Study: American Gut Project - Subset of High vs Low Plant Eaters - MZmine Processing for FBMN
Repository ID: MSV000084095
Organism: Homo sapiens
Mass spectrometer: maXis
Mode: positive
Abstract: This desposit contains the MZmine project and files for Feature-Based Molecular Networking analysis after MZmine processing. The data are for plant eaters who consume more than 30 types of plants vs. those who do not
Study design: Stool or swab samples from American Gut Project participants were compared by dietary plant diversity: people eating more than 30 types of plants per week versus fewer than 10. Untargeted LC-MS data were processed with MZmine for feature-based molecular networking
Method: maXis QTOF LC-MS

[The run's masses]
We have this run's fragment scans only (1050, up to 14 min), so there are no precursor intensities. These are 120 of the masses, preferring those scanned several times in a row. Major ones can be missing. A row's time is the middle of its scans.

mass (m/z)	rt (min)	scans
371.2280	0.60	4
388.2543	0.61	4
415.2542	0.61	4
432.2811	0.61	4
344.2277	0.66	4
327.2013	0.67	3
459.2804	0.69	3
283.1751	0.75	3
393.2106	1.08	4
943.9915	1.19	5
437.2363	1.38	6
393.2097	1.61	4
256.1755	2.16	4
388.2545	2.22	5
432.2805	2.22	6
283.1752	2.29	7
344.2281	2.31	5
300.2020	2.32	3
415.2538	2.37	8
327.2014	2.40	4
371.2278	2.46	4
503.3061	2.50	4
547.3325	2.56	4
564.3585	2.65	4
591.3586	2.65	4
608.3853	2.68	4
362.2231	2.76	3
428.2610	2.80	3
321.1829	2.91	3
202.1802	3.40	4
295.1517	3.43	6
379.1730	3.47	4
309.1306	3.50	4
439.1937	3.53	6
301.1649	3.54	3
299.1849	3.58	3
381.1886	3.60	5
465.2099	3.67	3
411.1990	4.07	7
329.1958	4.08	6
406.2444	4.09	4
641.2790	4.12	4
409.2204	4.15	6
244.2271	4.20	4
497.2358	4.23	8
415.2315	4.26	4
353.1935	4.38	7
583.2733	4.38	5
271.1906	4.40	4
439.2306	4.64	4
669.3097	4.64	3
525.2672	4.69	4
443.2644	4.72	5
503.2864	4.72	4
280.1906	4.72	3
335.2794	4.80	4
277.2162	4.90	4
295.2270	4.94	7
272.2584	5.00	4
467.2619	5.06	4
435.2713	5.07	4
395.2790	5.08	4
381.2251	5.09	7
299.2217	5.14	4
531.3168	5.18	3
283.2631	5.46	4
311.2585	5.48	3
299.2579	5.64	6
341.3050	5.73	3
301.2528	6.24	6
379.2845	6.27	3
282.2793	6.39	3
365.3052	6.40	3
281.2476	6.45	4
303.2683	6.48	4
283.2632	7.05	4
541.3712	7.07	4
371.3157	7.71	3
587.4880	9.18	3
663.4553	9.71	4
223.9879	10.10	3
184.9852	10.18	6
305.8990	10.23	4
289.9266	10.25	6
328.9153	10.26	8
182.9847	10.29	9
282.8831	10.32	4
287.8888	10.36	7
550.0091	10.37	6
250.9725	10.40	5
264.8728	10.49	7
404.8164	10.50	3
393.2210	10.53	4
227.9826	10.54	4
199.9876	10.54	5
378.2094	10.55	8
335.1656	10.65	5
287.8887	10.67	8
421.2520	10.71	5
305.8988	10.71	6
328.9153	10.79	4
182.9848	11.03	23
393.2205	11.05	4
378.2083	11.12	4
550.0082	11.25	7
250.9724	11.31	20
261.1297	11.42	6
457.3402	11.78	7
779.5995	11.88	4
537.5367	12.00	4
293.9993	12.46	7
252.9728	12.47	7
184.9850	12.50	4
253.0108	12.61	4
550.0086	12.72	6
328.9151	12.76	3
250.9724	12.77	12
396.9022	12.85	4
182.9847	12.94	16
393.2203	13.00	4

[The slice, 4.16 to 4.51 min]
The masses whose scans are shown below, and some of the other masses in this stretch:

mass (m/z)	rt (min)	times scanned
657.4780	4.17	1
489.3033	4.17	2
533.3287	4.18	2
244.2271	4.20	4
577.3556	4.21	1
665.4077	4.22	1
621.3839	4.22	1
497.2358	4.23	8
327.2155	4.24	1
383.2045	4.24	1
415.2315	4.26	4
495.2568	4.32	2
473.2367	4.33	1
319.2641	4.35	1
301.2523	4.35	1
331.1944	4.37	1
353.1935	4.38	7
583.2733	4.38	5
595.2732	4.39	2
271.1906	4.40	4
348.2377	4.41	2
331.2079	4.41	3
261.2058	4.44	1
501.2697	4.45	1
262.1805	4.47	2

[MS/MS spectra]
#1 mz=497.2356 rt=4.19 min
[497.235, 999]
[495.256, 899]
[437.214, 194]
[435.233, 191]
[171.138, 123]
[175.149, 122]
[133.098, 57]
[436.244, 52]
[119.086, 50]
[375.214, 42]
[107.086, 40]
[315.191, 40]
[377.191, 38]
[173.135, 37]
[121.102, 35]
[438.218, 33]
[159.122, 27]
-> Precursor loses C2H4O2 to 437.214. By mass alone: 171.138 C10H19O2+.

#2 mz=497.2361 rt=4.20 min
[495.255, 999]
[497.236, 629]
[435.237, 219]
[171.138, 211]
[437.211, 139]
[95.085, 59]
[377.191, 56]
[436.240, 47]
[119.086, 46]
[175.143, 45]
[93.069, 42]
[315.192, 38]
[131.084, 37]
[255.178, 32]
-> Tentative composition C23H38NaO10+.

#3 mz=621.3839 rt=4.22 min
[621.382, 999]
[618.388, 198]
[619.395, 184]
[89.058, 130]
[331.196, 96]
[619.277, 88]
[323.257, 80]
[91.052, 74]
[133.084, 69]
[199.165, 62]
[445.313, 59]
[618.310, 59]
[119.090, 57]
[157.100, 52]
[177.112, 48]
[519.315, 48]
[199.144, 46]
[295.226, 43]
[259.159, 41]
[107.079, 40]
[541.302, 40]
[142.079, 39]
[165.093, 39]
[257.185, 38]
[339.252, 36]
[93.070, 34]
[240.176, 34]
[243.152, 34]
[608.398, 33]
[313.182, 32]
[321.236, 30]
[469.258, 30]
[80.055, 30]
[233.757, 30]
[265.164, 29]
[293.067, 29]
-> By mass alone: 157.100 C12H13+, 93.070 C7H9+.

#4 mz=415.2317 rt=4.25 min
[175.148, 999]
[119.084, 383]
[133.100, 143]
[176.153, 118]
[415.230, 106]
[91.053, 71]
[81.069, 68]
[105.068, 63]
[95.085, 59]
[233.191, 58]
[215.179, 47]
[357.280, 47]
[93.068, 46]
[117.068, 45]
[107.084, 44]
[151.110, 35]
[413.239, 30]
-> C21H35O8+; most likely C21H34O8 as [M+H]+. No structure assigned. Confidence 0.88.
Fragment ions:
m/z 81.069 C6H9+
m/z 95.085 C7H11+
m/z 117.068 C9H9+
m/z 119.084 C9H11+
m/z 133.100 C10H13+
m/z 175.148 C13H19+
m/z 215.179 C16H23+
m/z 415.230 C21H35O8+ precursor
Chance of each structure for C21H34O8 [M+H]+:
CC(=O)OC(C)C=CC1=C(C)CC(OC2OC(CO)C(O)C(O)C2O)CC1(C)C (in silico) (0.11)
other (0.89)

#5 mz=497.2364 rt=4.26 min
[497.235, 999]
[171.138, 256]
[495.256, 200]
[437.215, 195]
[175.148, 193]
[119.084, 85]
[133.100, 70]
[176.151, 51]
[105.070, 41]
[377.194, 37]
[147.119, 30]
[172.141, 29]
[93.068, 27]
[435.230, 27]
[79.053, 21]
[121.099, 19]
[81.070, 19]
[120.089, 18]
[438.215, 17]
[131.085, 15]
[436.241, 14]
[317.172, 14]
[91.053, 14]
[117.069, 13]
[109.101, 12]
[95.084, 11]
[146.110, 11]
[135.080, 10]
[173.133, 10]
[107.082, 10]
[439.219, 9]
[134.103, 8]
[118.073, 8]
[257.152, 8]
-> Tentative composition C23H38NaO10+. Confidence 0.68.
Fragment ions:
m/z 79.053 C6H7+
m/z 81.070 C6H9+
m/z 91.053 C7H7+
m/z 105.070 C8H9+
m/z 109.101 C8H13+
m/z 117.069 C9H9+
m/z 119.084 C9H11+
m/z 131.085 C10H11+
m/z 133.100 C10H13+
m/z 171.138 C10H19O2+
m/z 175.148 C13H19+
m/z 377.194 C21H29O6+
m/z 437.215 C23H33O8+
m/z 497.235 C23H38NaO10+ precursor

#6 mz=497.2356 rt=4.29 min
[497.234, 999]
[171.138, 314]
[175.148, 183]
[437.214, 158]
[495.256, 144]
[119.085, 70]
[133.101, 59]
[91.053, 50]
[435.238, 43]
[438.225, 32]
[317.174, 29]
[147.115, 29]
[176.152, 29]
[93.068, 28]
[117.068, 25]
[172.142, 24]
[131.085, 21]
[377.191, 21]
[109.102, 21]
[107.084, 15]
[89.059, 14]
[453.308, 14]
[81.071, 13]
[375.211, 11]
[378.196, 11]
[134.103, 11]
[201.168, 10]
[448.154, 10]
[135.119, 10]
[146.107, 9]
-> Tentative composition C23H38NaO10+. Confidence 0.68.
Fragment ions:
m/z 89.059 C4H9O2+
m/z 91.053 C7H7+
m/z 117.068 C9H9+
m/z 119.085 C9H11+
m/z 131.085 C10H11+
m/z 133.101 C10H13+
m/z 171.138 C10H19O2+
m/z 175.148 C13H19+
m/z 377.191 C19H30NaO6+ loss of C4H8O4
m/z 437.214 C23H33O8+
m/z 497.234 C23H38NaO10+ precursor

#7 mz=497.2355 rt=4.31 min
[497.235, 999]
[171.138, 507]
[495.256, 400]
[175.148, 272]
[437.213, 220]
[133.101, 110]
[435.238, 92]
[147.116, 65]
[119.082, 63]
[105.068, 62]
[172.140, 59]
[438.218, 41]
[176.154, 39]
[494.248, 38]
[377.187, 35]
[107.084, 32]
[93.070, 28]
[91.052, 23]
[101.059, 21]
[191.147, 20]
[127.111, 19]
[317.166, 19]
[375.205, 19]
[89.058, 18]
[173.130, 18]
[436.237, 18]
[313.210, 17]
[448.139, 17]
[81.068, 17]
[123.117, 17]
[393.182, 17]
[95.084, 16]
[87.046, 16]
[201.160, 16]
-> Precursor loses C2H4O2 to 437.213. By mass alone: 171.138 C10H19O2+, 133.101 C10H13+, 93.070 C7H9+.

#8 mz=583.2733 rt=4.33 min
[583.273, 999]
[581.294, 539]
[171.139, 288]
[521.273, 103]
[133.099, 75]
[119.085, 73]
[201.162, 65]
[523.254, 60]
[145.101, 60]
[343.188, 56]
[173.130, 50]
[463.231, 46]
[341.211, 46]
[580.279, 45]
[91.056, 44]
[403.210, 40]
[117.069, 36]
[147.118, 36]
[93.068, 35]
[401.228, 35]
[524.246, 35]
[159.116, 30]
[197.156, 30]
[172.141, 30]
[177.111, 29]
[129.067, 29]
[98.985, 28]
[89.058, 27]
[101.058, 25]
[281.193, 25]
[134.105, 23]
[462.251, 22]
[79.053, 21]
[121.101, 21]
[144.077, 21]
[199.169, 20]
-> By mass alone: 145.101 C11H13+, 119.085 C9H11+, 117.069 C9H9+.

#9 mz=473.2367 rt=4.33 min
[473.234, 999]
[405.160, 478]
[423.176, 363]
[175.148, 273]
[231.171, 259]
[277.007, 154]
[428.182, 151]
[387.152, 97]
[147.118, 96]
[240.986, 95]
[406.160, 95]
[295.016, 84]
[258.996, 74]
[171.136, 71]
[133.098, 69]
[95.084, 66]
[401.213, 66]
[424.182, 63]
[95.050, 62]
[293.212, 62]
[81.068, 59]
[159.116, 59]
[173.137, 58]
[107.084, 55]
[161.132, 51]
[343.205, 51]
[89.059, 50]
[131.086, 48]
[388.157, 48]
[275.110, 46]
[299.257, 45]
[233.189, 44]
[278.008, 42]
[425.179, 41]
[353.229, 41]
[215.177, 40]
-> By mass alone: 161.132 C12H17+, 159.116 C12H15+, 89.059 C4H9O2+.

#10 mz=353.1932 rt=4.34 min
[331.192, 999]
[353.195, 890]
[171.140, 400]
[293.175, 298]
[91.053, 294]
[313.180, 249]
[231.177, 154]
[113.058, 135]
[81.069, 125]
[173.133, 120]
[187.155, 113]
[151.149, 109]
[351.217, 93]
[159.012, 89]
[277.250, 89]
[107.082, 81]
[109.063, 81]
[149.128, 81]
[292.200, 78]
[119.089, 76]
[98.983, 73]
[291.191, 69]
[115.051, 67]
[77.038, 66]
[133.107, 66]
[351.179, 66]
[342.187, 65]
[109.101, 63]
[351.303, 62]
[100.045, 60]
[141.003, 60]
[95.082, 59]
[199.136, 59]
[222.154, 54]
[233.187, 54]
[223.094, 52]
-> By mass alone: 109.101 C8H13+, 81.069 C6H9+.

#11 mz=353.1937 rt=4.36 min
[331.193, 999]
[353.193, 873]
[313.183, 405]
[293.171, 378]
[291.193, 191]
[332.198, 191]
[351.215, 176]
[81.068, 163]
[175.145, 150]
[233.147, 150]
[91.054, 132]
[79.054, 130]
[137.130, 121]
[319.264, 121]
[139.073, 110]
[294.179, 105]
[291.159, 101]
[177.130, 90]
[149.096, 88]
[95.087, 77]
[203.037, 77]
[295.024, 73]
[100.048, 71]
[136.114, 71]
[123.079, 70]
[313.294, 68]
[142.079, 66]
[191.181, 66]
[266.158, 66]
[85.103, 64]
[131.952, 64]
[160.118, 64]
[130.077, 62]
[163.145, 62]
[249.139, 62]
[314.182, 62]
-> Tentative composition C17H30NaO6+. A better scan would help confirm this.

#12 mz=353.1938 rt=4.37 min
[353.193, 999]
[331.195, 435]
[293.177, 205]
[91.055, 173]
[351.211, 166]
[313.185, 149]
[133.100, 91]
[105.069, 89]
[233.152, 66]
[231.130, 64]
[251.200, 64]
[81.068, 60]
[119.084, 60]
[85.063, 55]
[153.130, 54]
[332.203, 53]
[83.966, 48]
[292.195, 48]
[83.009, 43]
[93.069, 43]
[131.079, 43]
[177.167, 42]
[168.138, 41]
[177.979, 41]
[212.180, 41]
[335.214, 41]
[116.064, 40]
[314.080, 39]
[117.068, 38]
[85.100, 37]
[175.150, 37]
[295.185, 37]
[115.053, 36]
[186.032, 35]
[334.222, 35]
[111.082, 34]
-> Tentative composition C17H30NaO6+. A better scan would help confirm this.

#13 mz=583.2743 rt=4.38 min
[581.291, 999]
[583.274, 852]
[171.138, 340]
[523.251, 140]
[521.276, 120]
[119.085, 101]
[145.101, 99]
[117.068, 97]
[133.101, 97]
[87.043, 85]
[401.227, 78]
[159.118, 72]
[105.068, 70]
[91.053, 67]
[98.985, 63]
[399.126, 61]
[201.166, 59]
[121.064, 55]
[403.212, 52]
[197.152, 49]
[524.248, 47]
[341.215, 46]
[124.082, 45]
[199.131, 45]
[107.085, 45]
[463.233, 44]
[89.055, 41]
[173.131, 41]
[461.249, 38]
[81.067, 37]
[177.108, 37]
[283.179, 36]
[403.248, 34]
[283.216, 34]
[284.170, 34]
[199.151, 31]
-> Precursor loses C2H4O2 to 523.251. By mass alone: 145.101 C11H13+, 119.085 C9H11+.

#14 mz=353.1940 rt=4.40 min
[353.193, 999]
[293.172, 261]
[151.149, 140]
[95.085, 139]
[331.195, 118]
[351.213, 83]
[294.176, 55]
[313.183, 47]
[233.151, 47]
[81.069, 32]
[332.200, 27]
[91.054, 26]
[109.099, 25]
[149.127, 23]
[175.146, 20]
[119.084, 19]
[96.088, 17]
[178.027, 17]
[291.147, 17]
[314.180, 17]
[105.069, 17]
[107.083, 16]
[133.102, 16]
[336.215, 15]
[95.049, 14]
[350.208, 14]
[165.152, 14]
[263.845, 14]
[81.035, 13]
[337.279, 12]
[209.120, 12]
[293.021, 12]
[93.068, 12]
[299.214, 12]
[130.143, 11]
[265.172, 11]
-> Tentative composition C17H30NaO6+. A better scan would help confirm this. Confidence 0.81.
Fragment ions:
m/z 81.069 C6H9+
m/z 91.054 C7H7+
m/z 95.049 C6H7O+
m/z 95.085 C7H11+
m/z 105.069 C8H9+
m/z 233.151 C13H22NaO2+ loss of C4H8O4
m/z 293.172 C15H26NaO4+ loss of C2H4O2
m/z 353.193 C17H30NaO6+ precursor

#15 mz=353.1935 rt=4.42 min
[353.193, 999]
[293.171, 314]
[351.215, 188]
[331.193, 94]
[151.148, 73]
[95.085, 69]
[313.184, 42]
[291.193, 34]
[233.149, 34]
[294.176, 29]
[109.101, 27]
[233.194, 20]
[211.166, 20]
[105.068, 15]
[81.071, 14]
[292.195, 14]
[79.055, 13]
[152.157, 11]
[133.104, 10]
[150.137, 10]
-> Tentative composition C17H30NaO6+. A better scan would help confirm this. Confidence 0.81.
Fragment ions:
m/z 79.055 C6H7+
m/z 95.085 C7H11+
m/z 109.101 C8H13+
m/z 151.148 C11H19+
m/z 211.166 C11H24NaO2+ loss of C6H6O4
m/z 293.171 C15H26NaO4+ loss of C2H4O2
m/z 353.193 C17H30NaO6+ precursor

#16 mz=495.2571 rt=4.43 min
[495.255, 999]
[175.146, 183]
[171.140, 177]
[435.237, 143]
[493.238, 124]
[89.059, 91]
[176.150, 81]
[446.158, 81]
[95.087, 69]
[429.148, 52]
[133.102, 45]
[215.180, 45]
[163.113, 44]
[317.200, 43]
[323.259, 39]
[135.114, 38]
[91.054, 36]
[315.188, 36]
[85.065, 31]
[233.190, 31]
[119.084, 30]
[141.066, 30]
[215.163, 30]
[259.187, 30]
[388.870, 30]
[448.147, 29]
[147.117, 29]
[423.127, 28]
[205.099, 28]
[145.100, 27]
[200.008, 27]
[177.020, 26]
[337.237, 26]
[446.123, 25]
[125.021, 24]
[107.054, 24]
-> By mass alone: 147.117 C11H15+, 145.100 C11H13+, 91.054 C7H7+, 89.059 C4H9O2+, 85.065 C5H9O+. Commonly read as 91.054 (benzyl or tropylium), 89.059 (polyethylene glycol unit), though other structures fit.

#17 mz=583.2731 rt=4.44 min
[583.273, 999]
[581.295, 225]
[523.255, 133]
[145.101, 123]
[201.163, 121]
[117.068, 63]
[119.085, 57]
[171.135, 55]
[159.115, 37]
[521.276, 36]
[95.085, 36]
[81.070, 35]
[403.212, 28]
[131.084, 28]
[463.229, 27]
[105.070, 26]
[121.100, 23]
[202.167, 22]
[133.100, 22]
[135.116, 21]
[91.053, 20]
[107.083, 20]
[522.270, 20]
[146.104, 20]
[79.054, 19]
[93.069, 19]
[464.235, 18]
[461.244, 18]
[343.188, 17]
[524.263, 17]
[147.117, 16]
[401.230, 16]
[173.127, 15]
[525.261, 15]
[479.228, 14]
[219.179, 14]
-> By mass alone: 145.101 C11H13+, 135.116 C10H15+, 133.100 C10H13+, 121.100 C9H13+, 119.085 C9H11+, 95.085 C7H11+, 93.069 C7H9+, 81.070 C6H9+, 79.054 C6H7+.

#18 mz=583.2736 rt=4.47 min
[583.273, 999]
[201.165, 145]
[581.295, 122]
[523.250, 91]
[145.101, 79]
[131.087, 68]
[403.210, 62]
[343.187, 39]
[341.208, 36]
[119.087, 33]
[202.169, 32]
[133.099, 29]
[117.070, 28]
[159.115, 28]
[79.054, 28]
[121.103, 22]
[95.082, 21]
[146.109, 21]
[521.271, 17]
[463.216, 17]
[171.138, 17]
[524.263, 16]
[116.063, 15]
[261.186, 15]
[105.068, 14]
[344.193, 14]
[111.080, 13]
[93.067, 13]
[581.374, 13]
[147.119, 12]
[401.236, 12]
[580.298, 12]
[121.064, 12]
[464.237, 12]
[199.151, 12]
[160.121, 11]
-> Precursor loses C2H4O2 to 523.250. By mass alone: 171.138 C10H19O2+, 145.101 C11H13+, 121.064 C8H9O+, 117.070 C9H9+, 111.080 C7H11O+, 79.054 C6H7+.

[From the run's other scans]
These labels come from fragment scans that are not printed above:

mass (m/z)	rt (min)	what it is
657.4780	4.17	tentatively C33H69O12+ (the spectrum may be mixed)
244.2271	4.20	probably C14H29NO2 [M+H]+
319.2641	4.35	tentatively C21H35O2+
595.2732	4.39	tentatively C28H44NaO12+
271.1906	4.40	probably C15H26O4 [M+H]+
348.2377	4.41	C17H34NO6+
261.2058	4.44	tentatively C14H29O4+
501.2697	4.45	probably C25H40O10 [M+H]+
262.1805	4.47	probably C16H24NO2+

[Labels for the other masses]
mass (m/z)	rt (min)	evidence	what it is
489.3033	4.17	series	probably an ethoxylated polymer, one of a series with steps of C2H4O
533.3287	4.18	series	probably an ethoxylated polymer, one of a series with steps of C2H4O
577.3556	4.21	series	probably an ethoxylated polymer, one of a series with steps of C2H4O
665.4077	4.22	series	probably an ethoxylated polymer, one of a series with steps of C2H4O
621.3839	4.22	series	probably an ethoxylated polymer, one of a series with steps of C2H4O
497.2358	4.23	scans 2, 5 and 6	tentatively C23H38NaO10+
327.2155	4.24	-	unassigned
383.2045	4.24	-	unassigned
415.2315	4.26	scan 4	probably C21H34O8 [M+H]+
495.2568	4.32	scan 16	unassigned
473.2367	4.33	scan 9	unassigned
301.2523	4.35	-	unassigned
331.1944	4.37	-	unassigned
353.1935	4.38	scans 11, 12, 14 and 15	tentatively C17H30NaO6+
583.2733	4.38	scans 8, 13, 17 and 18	unassigned
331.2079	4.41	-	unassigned